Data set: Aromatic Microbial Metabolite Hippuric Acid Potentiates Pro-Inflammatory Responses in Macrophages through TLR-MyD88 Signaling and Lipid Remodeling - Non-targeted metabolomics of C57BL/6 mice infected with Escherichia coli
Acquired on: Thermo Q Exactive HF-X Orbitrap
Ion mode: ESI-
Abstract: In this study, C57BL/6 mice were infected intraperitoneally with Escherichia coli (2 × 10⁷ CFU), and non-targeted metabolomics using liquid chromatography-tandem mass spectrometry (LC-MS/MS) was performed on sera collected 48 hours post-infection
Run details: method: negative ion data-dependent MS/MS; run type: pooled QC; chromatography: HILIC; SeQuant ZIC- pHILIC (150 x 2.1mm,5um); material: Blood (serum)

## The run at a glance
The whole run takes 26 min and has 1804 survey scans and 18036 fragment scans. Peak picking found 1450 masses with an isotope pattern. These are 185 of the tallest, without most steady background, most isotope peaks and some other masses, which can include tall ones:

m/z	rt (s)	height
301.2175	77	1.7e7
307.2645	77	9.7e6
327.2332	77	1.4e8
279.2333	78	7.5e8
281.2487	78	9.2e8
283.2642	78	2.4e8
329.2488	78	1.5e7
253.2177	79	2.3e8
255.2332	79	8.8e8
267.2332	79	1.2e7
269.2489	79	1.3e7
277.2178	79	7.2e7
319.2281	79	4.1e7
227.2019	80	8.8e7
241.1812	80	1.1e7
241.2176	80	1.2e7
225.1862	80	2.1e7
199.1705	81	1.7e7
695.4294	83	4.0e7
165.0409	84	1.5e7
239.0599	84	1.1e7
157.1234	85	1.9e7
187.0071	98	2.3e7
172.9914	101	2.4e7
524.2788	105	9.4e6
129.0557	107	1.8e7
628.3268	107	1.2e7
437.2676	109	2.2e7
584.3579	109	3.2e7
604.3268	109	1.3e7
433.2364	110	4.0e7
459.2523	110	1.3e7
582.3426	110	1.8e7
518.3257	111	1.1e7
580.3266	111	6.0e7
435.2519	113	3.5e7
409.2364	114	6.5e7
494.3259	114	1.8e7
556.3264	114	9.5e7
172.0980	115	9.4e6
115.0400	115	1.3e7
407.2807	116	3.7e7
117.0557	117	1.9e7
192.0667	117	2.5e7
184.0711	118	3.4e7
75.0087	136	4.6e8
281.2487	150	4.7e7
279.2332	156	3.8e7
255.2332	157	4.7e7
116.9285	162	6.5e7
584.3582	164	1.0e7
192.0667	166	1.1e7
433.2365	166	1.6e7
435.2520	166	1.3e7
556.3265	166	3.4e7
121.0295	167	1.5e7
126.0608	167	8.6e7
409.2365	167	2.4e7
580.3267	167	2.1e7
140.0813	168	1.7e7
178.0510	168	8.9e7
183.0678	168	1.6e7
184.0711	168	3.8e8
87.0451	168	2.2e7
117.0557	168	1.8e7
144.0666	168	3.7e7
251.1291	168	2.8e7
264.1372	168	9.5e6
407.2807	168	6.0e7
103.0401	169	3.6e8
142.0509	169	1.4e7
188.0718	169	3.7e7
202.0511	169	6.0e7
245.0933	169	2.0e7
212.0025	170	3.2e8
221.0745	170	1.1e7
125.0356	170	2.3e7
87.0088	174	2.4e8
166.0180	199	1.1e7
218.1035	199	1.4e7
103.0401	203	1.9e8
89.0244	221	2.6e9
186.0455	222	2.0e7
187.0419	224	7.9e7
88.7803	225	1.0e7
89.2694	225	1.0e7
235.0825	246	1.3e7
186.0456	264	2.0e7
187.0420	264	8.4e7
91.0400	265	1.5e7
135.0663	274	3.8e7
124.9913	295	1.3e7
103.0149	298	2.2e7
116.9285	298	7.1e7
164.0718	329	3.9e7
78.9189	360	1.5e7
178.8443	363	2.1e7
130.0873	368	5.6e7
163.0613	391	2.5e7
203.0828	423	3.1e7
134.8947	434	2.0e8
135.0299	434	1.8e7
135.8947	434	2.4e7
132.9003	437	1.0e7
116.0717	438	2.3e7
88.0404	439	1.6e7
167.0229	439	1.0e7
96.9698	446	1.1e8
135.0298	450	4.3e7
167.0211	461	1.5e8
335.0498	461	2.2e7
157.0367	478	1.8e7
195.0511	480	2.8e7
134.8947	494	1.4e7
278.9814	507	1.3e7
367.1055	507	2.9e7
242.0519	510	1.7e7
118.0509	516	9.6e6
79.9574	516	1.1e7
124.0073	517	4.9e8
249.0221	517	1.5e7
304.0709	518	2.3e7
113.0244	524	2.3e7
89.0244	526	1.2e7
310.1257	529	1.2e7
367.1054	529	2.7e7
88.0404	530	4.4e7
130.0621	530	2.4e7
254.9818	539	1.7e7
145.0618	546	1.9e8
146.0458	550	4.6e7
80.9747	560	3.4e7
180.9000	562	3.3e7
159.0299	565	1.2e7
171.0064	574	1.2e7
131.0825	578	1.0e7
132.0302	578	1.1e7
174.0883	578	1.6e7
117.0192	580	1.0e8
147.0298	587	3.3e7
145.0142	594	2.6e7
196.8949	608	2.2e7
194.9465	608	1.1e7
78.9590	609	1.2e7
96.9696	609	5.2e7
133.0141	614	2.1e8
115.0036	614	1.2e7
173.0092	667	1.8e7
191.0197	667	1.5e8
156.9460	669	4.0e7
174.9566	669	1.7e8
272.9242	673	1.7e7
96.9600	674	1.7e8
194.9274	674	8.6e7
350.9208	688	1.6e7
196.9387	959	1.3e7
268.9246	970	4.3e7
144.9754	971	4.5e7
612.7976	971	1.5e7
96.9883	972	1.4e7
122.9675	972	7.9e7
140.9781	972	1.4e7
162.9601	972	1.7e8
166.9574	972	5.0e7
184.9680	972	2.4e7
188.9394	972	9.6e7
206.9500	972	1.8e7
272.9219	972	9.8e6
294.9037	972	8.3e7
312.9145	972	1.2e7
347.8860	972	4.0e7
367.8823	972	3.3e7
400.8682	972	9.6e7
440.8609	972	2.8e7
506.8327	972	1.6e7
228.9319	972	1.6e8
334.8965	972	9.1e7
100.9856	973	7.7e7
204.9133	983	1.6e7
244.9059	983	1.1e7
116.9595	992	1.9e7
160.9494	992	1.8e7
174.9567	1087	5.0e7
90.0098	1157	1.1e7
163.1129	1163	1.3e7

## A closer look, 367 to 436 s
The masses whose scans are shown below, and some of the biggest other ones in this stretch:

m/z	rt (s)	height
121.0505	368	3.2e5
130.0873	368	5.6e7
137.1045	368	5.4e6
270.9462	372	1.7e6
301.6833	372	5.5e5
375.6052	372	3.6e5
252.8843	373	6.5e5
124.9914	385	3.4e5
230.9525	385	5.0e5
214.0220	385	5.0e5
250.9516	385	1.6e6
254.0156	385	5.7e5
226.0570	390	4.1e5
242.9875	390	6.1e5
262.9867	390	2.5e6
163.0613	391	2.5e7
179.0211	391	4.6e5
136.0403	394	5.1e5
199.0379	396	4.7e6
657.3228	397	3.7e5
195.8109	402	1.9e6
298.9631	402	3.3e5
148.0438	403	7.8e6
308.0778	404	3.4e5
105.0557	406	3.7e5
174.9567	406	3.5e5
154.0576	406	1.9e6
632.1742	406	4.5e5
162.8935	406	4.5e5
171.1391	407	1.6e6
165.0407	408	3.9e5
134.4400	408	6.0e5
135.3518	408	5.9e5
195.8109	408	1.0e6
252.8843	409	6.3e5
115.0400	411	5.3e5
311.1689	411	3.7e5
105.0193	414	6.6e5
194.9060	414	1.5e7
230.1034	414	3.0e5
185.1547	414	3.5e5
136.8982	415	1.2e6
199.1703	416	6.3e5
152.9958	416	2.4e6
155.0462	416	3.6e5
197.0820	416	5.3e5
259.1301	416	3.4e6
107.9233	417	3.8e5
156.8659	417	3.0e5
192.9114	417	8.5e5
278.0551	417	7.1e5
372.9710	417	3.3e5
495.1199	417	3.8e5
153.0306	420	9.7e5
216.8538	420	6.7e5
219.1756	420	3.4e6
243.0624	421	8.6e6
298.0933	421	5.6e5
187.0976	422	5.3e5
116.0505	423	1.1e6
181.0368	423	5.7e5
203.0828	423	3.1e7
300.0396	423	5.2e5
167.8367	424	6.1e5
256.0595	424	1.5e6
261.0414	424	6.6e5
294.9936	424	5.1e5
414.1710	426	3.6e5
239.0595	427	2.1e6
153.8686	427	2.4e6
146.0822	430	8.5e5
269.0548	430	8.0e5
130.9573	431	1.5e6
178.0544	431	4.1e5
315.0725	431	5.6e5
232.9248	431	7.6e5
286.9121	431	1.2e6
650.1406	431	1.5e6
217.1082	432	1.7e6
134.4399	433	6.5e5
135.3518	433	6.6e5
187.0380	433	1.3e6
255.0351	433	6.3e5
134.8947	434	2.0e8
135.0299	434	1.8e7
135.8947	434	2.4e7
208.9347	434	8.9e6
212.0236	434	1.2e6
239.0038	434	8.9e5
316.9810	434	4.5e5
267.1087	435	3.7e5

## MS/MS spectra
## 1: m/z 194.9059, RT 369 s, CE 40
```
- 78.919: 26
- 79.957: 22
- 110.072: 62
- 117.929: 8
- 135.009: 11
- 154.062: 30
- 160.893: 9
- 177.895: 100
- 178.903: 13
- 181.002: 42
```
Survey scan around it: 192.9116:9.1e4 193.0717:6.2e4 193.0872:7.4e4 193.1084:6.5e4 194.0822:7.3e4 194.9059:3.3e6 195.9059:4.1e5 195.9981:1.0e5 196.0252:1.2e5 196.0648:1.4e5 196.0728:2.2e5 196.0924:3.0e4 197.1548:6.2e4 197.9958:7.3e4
No formula scored well. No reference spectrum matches.

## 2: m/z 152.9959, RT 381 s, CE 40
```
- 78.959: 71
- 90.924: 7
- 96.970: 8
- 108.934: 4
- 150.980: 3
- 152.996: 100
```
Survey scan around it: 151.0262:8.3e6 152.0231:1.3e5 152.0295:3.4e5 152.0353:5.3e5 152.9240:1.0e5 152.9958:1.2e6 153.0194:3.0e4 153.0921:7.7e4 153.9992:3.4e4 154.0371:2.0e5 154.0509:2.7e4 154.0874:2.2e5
Likely inorganic or metal-containing ion.

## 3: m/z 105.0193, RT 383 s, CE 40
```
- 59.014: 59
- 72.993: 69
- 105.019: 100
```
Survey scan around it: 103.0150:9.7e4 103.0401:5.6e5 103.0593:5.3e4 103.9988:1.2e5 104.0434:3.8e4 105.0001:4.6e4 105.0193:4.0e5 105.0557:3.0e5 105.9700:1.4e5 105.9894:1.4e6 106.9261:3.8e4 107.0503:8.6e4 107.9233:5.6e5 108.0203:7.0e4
Composition C3H5O4-; not identified further. Likely class: Organooxygen compounds.

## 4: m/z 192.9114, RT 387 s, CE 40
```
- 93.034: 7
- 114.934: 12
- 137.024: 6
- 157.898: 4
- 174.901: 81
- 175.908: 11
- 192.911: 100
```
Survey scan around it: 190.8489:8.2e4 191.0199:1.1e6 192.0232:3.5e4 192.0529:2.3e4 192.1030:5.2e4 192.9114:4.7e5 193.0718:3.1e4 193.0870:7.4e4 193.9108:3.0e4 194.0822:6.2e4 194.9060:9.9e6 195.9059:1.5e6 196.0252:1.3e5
Likely inorganic or metal-containing ion.

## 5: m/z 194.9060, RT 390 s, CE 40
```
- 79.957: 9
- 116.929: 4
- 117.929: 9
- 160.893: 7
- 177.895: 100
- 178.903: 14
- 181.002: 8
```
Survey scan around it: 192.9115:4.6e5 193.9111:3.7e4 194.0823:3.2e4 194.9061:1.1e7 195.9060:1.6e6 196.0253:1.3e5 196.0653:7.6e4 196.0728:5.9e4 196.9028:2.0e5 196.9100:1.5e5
Likely inorganic or metal-containing ion. This scan alone may not settle the call.

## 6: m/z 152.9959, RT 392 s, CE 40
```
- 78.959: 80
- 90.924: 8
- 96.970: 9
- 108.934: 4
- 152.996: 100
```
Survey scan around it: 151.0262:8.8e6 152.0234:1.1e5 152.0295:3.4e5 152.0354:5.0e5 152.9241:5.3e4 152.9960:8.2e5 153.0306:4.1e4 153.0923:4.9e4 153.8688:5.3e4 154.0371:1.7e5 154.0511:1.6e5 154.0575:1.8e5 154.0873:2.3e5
Likely inorganic or metal-containing ion.

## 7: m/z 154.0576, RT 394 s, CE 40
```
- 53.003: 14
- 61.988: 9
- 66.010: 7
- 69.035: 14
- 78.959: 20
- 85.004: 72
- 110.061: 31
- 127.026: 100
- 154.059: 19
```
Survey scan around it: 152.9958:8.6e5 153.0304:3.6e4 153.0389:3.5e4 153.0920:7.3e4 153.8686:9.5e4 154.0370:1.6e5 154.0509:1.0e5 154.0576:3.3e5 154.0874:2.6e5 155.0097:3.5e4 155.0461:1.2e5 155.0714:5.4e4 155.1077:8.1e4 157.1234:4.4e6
No formula scored well. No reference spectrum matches. The spectrum may be mixed.

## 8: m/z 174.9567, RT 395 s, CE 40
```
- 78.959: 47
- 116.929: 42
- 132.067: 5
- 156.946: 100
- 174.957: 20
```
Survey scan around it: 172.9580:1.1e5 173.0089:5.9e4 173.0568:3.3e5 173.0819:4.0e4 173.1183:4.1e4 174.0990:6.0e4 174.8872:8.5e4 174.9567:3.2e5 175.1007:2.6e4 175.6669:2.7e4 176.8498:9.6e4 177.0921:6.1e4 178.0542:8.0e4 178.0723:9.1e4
Precursor loses H2O to 156.946. Peaks explained: 156.946 CH3O5P2-, 78.959 O3P-. [M-H]- of CH6O6P2, probably Medronic acid, O=P(O)(O)CP(=O)(O)O. Likely class: Organic phosphonic acids and derivatives.
Chance of each structure for CH6O6P2 [M-H]-:
- Medronic acid, O=P(O)(O)CP(=O)(O)O (76%)
- [hydroxy(hydroxymethyl)phosphoryl]phosphonic acid, O=P(O)(O)P(=O)(O)CO (5%)
- something else (19%)

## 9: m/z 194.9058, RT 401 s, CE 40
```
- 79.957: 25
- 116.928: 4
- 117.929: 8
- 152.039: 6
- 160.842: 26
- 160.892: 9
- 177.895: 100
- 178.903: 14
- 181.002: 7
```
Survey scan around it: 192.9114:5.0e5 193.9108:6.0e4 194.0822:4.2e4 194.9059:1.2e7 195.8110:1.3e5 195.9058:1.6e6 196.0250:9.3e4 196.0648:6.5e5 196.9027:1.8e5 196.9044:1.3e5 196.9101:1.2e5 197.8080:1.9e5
Likely inorganic or metal-containing ion.

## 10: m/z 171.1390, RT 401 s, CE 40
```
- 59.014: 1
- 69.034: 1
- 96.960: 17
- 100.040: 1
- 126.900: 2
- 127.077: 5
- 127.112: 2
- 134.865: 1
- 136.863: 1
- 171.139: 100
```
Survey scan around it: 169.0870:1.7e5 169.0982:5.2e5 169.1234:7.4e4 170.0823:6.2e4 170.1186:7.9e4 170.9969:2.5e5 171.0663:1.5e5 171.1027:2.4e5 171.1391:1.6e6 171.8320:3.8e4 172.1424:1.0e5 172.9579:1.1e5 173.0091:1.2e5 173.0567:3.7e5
Fragment formulas: 127.112 C8H15O-, 127.077 C7H11O2-, 69.034 C4H5O-, 59.014 C2H3O2-. Likely formula C10H20O2 ([M-H]-, ion C10H19O2-).

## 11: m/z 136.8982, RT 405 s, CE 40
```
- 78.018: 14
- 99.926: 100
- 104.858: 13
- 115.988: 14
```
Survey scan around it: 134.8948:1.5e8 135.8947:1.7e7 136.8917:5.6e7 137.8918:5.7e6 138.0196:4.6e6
Likely inorganic or metal-containing ion. The spectrum may be mixed.

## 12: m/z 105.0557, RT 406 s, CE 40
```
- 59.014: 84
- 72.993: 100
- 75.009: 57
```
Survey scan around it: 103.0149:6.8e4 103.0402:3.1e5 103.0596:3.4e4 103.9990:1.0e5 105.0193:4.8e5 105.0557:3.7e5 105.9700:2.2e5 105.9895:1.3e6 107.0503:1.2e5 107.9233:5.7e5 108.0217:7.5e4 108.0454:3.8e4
Precursor loses C2H6O to 59.014. Likely formula C4H10O3 ([M-H]-, ion C4H9O3-). The spectrum may be mixed.
Chance of each structure for C4H10O3 [M-H]-:
- Diethylene glycol, OCCOCCO (38%)
- 1-Deoxy-threitol, CC(O)C(O)CO (7%)
- something else (55%)

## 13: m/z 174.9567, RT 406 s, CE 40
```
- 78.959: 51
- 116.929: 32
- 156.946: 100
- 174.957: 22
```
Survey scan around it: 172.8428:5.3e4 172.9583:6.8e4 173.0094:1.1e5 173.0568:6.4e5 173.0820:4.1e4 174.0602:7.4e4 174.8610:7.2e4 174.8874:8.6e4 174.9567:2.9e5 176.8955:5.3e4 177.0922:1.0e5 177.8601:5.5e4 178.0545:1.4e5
Precursor loses H2O to 156.946. Fragments: 156.946 CH3O5P2-, 78.959 O3P-. [M-H]- of CH6O6P2, probably Medronic acid, O=P(O)(O)CP(=O)(O)O. Likely class: Organic phosphonic acids and derivatives.
Chance of each structure for CH6O6P2 [M-H]-:
- Medronic acid, O=P(O)(O)CP(=O)(O)O (77%)
- [hydroxy(hydroxymethyl)phosphoryl]phosphonic acid, O=P(O)(O)P(=O)(O)CO (5%)
- something else (18%)

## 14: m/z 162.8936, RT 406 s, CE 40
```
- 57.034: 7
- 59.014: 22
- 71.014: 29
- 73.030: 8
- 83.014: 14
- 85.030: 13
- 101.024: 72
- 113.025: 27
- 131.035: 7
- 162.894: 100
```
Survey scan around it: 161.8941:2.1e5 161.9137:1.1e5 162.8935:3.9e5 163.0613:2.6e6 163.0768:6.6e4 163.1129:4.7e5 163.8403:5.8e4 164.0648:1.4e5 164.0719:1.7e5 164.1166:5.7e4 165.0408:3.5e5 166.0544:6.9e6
No formula scored well. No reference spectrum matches. The spectrum may be mixed.

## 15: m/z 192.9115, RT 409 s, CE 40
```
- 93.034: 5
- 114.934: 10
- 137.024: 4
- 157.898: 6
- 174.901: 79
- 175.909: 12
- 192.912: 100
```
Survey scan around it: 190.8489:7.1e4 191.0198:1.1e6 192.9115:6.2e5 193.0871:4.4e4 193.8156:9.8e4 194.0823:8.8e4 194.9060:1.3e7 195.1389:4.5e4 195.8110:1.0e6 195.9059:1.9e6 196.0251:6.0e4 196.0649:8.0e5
Likely inorganic or metal-containing ion.

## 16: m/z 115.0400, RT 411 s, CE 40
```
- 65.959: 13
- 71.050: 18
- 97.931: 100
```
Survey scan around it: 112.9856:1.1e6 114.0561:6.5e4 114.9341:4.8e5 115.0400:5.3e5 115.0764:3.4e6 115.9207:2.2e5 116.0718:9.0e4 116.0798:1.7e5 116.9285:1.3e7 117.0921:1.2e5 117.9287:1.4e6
Best ion formula, uncertain: C5H7O3-. The spectrum may be mixed.

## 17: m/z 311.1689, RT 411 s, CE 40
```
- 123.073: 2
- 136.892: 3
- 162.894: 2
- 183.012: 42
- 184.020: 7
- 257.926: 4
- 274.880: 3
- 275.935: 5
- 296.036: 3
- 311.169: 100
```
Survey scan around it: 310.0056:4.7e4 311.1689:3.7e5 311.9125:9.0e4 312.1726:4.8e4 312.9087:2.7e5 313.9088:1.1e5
Best ion formula, uncertain: C17H27O3S-.
Chance of each structure for C17H28O3S [M-H]-:
- 4-undecan-3-ylbenzenesulfonic acid, CCCCCCCCC(CC)c1ccc(S(=O)(=O)O)cc1 (20%)
- C11-LAS, CCCCCCC(CCCC)c1ccc(S(=O)(=O)O)cc1 (8%)
- 4-undecylbenzenesulfonic acid, CCCCCCCCCCCc1ccc(S(=O)(=O)O)cc1 (6%)
- 4-undecan-2-ylbenzenesulfonic acid, CCCCCCCCCC(C)c1ccc(S(=O)(=O)O)cc1 (4%)
- something else (62%)

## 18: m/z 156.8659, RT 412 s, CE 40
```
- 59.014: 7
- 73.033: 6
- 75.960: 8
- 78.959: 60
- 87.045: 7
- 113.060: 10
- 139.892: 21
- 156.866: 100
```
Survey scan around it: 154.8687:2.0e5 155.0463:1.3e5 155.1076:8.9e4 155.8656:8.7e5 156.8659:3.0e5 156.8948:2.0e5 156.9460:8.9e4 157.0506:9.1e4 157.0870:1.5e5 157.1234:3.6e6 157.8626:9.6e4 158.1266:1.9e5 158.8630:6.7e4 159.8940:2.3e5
No formula scored well. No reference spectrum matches. The spectrum may be mixed.

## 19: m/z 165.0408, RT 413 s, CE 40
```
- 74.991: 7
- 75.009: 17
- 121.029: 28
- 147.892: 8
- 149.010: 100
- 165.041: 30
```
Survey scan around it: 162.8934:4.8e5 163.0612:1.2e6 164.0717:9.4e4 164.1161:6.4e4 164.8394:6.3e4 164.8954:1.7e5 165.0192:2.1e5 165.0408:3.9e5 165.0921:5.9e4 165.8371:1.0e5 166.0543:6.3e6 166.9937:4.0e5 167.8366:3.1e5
Best ion formula, uncertain: C5H9O6-. This ion alone may not settle the call. The spectrum may be mixed.

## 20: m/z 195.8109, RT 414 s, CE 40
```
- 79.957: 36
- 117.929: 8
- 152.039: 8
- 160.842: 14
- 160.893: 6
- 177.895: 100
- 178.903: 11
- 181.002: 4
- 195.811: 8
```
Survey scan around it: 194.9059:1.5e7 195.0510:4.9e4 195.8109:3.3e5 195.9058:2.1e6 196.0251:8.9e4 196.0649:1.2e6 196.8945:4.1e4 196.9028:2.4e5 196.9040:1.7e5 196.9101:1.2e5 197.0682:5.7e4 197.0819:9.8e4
Likely inorganic or metal-containing ion. The spectrum may be mixed.

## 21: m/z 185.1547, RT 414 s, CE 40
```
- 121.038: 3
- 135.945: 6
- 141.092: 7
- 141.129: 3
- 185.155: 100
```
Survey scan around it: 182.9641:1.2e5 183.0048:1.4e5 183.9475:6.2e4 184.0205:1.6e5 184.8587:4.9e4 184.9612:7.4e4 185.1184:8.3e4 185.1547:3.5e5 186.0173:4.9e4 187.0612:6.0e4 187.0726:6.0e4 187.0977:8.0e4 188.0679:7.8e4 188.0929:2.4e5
Fragment formulas: 141.129 C9H17O-, 141.092 C8H13O2-. Likely formula C11H22O2 ([M-H]-, ion C11H21O2-).

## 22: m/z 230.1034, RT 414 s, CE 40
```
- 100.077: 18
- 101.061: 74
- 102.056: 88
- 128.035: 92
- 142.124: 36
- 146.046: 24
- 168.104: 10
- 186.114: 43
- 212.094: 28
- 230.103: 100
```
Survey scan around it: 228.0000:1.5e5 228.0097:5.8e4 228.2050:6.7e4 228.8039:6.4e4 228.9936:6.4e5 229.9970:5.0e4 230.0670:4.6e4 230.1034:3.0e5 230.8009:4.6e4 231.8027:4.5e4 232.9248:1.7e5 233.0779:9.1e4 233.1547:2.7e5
Fragments: 128.035 C5H6NO3-, 102.056 C4H8NO2-. Likely formula C10H17NO5 ([M-H]-, ion C10H16NO5-). Likely class: Carboxylic acids and derivatives.
Chance of each structure for C10H17NO5 [M-H]-:
- CC(C)CC(=O)NC(CCC(=O)O)C(=O)O (25%)
- Glu-C5:0, CCCCC(=O)NC(CCC(=O)O)C(=O)O (in silico) (9%)
- 2-(2-methylbutanoylamino)pentanedioic acid, CCC(C)C(=O)NC(CCC(=O)O)C(=O)O (5%)
- something else (61%)

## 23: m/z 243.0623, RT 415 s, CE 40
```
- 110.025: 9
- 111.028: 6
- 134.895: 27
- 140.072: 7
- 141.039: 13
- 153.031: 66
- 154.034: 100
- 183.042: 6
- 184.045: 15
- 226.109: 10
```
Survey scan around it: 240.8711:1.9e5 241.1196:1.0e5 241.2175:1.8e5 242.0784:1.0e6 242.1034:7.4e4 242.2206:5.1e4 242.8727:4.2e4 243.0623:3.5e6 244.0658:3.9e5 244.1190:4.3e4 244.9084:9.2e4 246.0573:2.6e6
Peaks explained: 183.042 C7H7N2O4-, 153.031 C6H5N2O3-, 140.072 C7H10NO2-, 110.025 C5H4NO2-. Composition C9H11N2O6-; not identified further.

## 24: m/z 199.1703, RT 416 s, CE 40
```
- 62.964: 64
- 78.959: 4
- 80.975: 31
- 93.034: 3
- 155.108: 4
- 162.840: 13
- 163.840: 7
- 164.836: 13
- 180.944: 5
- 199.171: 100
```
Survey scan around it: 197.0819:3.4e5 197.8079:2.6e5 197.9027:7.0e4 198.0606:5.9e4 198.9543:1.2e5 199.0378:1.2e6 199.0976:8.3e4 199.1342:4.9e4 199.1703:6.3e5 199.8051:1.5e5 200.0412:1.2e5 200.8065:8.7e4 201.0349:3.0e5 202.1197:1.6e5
Likely formula C12H24O2 ([M-H]-, ion C12H23O2-). The spectrum may be mixed.

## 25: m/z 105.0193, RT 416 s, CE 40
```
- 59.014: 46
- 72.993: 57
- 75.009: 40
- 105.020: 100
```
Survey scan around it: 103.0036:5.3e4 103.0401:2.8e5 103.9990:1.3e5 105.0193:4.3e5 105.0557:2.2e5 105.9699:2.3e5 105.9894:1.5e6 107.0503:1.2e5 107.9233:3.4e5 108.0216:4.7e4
Peaks explained: 75.009 C2H3O3-, 72.993 C2HO3-, 59.014 C2H3O2-. Composition C3H5O4-; not identified further.

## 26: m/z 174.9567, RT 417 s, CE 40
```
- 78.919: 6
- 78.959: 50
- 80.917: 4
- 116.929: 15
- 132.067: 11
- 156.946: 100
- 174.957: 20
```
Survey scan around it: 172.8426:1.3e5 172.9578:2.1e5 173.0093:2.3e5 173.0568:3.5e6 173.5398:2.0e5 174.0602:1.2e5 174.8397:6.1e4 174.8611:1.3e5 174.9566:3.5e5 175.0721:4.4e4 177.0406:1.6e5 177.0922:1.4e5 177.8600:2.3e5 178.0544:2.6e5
Precursor loses H2O to 156.946. [M-H]- of CH6O6P2, probably Medronic acid, O=P(O)(O)CP(=O)(O)O. Likely class: Organic phosphonic acids and derivatives. This scan alone may not settle the call.
Chance of each structure for CH6O6P2 [M-H]-:
- Medronic acid, O=P(O)(O)CP(=O)(O)O (71%)
- [hydroxy(hydroxymethyl)phosphoryl]phosphonic acid, O=P(O)(O)P(=O)(O)CO (6%)
- something else (23%)

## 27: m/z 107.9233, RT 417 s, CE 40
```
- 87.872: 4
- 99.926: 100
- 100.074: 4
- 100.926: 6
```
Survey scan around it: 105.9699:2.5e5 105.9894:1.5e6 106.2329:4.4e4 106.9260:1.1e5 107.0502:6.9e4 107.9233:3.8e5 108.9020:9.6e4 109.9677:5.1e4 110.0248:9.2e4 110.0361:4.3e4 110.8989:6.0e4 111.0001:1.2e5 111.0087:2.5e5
Likely inorganic or metal-containing ion.

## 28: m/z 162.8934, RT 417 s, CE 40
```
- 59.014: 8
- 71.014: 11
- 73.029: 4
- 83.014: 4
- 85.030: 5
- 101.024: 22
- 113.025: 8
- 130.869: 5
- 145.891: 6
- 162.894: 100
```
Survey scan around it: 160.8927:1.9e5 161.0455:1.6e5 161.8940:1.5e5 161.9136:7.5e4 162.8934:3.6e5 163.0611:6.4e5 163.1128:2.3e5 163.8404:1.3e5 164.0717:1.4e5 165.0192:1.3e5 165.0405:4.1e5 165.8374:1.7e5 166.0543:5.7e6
No formula scored well. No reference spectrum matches. The spectrum may be mixed.

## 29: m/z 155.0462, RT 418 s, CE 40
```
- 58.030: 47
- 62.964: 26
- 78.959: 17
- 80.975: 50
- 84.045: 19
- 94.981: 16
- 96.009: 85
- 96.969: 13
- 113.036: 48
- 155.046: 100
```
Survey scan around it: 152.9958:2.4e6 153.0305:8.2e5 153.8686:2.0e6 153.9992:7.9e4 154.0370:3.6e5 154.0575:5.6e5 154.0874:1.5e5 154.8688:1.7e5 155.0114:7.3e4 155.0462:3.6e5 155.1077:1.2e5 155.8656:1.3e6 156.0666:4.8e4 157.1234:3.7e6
Assigned ions: 113.036 C4H5N2O2-, 96.009 C4H2NO2-. Composition C6H7N2O3-; not identified further.

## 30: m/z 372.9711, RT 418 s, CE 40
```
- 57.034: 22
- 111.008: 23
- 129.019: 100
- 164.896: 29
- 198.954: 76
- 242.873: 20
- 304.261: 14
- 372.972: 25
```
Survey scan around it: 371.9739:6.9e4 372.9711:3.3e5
No formula scored well. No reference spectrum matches.

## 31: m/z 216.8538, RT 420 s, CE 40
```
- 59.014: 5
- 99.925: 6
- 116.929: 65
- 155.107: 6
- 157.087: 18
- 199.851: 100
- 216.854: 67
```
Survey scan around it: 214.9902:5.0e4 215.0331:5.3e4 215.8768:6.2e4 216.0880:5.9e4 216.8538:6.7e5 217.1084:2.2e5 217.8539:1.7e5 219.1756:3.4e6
Likely inorganic or metal-containing ion.

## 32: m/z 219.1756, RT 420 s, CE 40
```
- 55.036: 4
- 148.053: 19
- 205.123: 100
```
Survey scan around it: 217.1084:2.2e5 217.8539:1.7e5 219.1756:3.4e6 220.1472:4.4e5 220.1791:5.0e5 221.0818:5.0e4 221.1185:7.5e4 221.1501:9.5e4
Best ion formula, uncertain: C15H23O-. Much of the strong signal is not assigned to this ion.

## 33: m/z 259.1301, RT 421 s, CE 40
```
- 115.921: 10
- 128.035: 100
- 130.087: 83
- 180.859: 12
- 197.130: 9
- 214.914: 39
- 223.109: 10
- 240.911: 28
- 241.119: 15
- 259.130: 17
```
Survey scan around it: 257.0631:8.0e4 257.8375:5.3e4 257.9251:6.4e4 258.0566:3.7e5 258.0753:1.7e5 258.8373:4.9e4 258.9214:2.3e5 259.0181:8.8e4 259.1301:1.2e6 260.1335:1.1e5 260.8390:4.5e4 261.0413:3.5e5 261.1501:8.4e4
Assigned ions: 241.119 C11H17N2O4-, 223.109 C11H15N2O3-, 197.130 C10H17N2O2-, 130.087 C6H12NO2-, 128.035 C5H6NO3-. Composition C11H19N2O5-; not identified further.

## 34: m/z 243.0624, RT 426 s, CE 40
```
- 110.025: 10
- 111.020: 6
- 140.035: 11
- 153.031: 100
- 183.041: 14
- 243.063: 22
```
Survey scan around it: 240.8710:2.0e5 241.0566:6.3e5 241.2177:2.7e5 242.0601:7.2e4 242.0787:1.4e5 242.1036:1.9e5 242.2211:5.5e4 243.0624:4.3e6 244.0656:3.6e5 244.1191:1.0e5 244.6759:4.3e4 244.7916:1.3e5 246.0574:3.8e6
Peaks explained: 183.041 C7H7N2O4-, 153.031 C6H5N2O3-. Putatively Pseudouridine (C9H12N2O6, [M-H]-): OCC1OC(c2cnc(O)nc2O)C(O)C1O. Belongs to Nucleosides, nucleotides, and analogues / Nucleoside and nucleotide analogues.

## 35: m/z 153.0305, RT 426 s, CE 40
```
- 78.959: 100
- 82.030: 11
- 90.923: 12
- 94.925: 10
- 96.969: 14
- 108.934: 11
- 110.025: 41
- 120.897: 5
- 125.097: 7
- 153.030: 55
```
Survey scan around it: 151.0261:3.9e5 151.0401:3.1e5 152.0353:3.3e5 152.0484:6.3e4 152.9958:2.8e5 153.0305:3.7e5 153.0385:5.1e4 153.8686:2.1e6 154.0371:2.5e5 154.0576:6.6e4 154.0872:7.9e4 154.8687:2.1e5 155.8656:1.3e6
Appears at about the same time as scan 34, which has this ion among its fragments, so it may be a piece formed before the scan. Without that clue: Precursor loses HNCO to 110.025. No formula scored well. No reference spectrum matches.

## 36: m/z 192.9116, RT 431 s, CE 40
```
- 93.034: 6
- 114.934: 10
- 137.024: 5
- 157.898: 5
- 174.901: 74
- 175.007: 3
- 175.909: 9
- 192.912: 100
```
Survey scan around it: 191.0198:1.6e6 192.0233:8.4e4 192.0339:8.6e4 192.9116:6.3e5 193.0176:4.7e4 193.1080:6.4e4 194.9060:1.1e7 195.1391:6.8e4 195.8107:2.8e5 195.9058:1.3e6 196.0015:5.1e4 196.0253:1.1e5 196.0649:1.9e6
Likely inorganic or metal-containing ion.

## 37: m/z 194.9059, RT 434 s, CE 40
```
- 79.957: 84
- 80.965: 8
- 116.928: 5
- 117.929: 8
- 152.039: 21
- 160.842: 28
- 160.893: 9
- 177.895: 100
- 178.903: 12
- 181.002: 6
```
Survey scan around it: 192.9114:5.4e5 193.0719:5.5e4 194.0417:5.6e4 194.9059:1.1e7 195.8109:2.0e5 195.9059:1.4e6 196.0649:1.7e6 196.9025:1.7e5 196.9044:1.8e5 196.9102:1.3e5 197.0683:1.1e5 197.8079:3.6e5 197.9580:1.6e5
Likely inorganic or metal-containing ion.

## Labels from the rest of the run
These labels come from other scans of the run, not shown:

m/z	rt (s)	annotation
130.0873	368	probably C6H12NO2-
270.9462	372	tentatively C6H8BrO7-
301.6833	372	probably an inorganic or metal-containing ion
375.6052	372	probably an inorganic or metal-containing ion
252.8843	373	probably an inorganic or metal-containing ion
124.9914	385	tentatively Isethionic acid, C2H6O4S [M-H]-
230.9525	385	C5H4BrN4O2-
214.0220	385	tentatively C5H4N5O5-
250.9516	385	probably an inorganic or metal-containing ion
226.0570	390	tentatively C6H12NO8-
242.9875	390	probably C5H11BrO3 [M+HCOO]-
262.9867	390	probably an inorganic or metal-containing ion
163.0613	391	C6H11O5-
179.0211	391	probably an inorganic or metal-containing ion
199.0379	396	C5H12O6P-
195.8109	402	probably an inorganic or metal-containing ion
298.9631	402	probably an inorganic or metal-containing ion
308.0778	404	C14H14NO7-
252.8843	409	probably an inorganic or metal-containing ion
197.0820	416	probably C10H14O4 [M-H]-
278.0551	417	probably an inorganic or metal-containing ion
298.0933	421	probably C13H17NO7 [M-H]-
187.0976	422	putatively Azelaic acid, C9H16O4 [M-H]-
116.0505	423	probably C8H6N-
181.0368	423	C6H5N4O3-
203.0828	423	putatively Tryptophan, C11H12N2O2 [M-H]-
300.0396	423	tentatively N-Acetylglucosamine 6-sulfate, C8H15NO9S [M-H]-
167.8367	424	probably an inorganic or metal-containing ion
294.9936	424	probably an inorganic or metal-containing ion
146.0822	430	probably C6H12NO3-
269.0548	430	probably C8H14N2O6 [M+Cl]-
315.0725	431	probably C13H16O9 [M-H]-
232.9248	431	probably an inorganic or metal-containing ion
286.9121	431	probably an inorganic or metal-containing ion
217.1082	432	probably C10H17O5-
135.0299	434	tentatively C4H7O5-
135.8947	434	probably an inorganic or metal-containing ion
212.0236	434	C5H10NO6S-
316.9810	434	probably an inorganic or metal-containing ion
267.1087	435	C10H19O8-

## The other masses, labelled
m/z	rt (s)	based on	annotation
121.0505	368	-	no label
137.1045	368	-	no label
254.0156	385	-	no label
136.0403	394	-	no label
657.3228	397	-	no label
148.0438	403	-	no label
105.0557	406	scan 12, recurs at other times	probably C4H10O3 [M-H]- (the spectrum may be mixed) (perhaps background, or a peak's tail)
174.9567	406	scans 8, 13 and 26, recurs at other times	likely Medronic acid, CH6O6P2 [M-H]- (perhaps background, or a peak's tail)
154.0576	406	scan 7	no label
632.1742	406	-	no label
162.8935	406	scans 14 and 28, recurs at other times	no label (perhaps background, or a peak's tail)
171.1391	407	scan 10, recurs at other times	probably C10H20O2 [M-H]- (perhaps background, or a peak's tail)
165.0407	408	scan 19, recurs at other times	tentatively C5H9O6- (the spectrum may be mixed) (perhaps background, or a peak's tail)
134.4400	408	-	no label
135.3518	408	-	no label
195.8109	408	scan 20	probably an inorganic or metal-containing ion
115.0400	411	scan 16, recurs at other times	tentatively C5H7O3- (the spectrum may be mixed) (perhaps background, or a peak's tail)
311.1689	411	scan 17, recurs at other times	tentatively C17H27O3S- (perhaps background, or a peak's tail)
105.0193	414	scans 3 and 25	C3H5O4-
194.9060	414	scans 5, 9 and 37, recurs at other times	probably an inorganic or metal-containing ion (perhaps background, or a peak's tail)
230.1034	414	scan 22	probably C10H17NO5 [M-H]-
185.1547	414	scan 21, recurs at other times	probably C11H22O2 [M-H]- (perhaps background, or a peak's tail)
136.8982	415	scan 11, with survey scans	probably an isotope peak of 134.8947
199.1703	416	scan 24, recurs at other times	probably C12H24O2 [M-H]- (the spectrum may be mixed) (perhaps background, or a peak's tail)
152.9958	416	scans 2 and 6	probably an inorganic or metal-containing ion
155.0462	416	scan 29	C6H7N2O3-
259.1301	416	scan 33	C11H19N2O5-
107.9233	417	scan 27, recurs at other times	probably an inorganic or metal-containing ion (perhaps background, or a peak's tail)
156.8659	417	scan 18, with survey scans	probably an isotope peak of 154.8688
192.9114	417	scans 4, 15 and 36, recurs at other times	probably an inorganic or metal-containing ion (perhaps background, or a peak's tail)
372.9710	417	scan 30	no label
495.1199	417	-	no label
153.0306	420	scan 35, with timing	probably an in-source fragment of the molecule that gives 243.0624 (putatively Pseudouridine)
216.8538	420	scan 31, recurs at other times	probably an inorganic or metal-containing ion (perhaps background, or a peak's tail)
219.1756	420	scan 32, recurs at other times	tentatively C15H23O- (the spectrum may be mixed) (perhaps background, or a peak's tail)
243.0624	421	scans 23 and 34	putatively Pseudouridine, C9H12N2O6 [M-H]-
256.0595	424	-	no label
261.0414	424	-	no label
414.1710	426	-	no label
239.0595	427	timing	probably [M+Cl]- of the molecule that gives 203.0828 (putatively Tryptophan)
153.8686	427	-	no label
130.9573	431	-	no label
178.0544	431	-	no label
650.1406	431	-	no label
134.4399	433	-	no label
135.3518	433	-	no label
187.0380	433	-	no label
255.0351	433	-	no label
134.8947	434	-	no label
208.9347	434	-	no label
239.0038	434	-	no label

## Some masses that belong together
- At 421 s, 2 masses probably come from one molecule, putatively Pseudouridine (C9H12N2O6): 243.0624 [M-H]- and 153.0306 fragment.
- At 423 s, 2 masses probably come from one molecule, putatively Tryptophan (C11H12N2O2): 203.0828 [M-H]- and 239.0595 [M+Cl]-.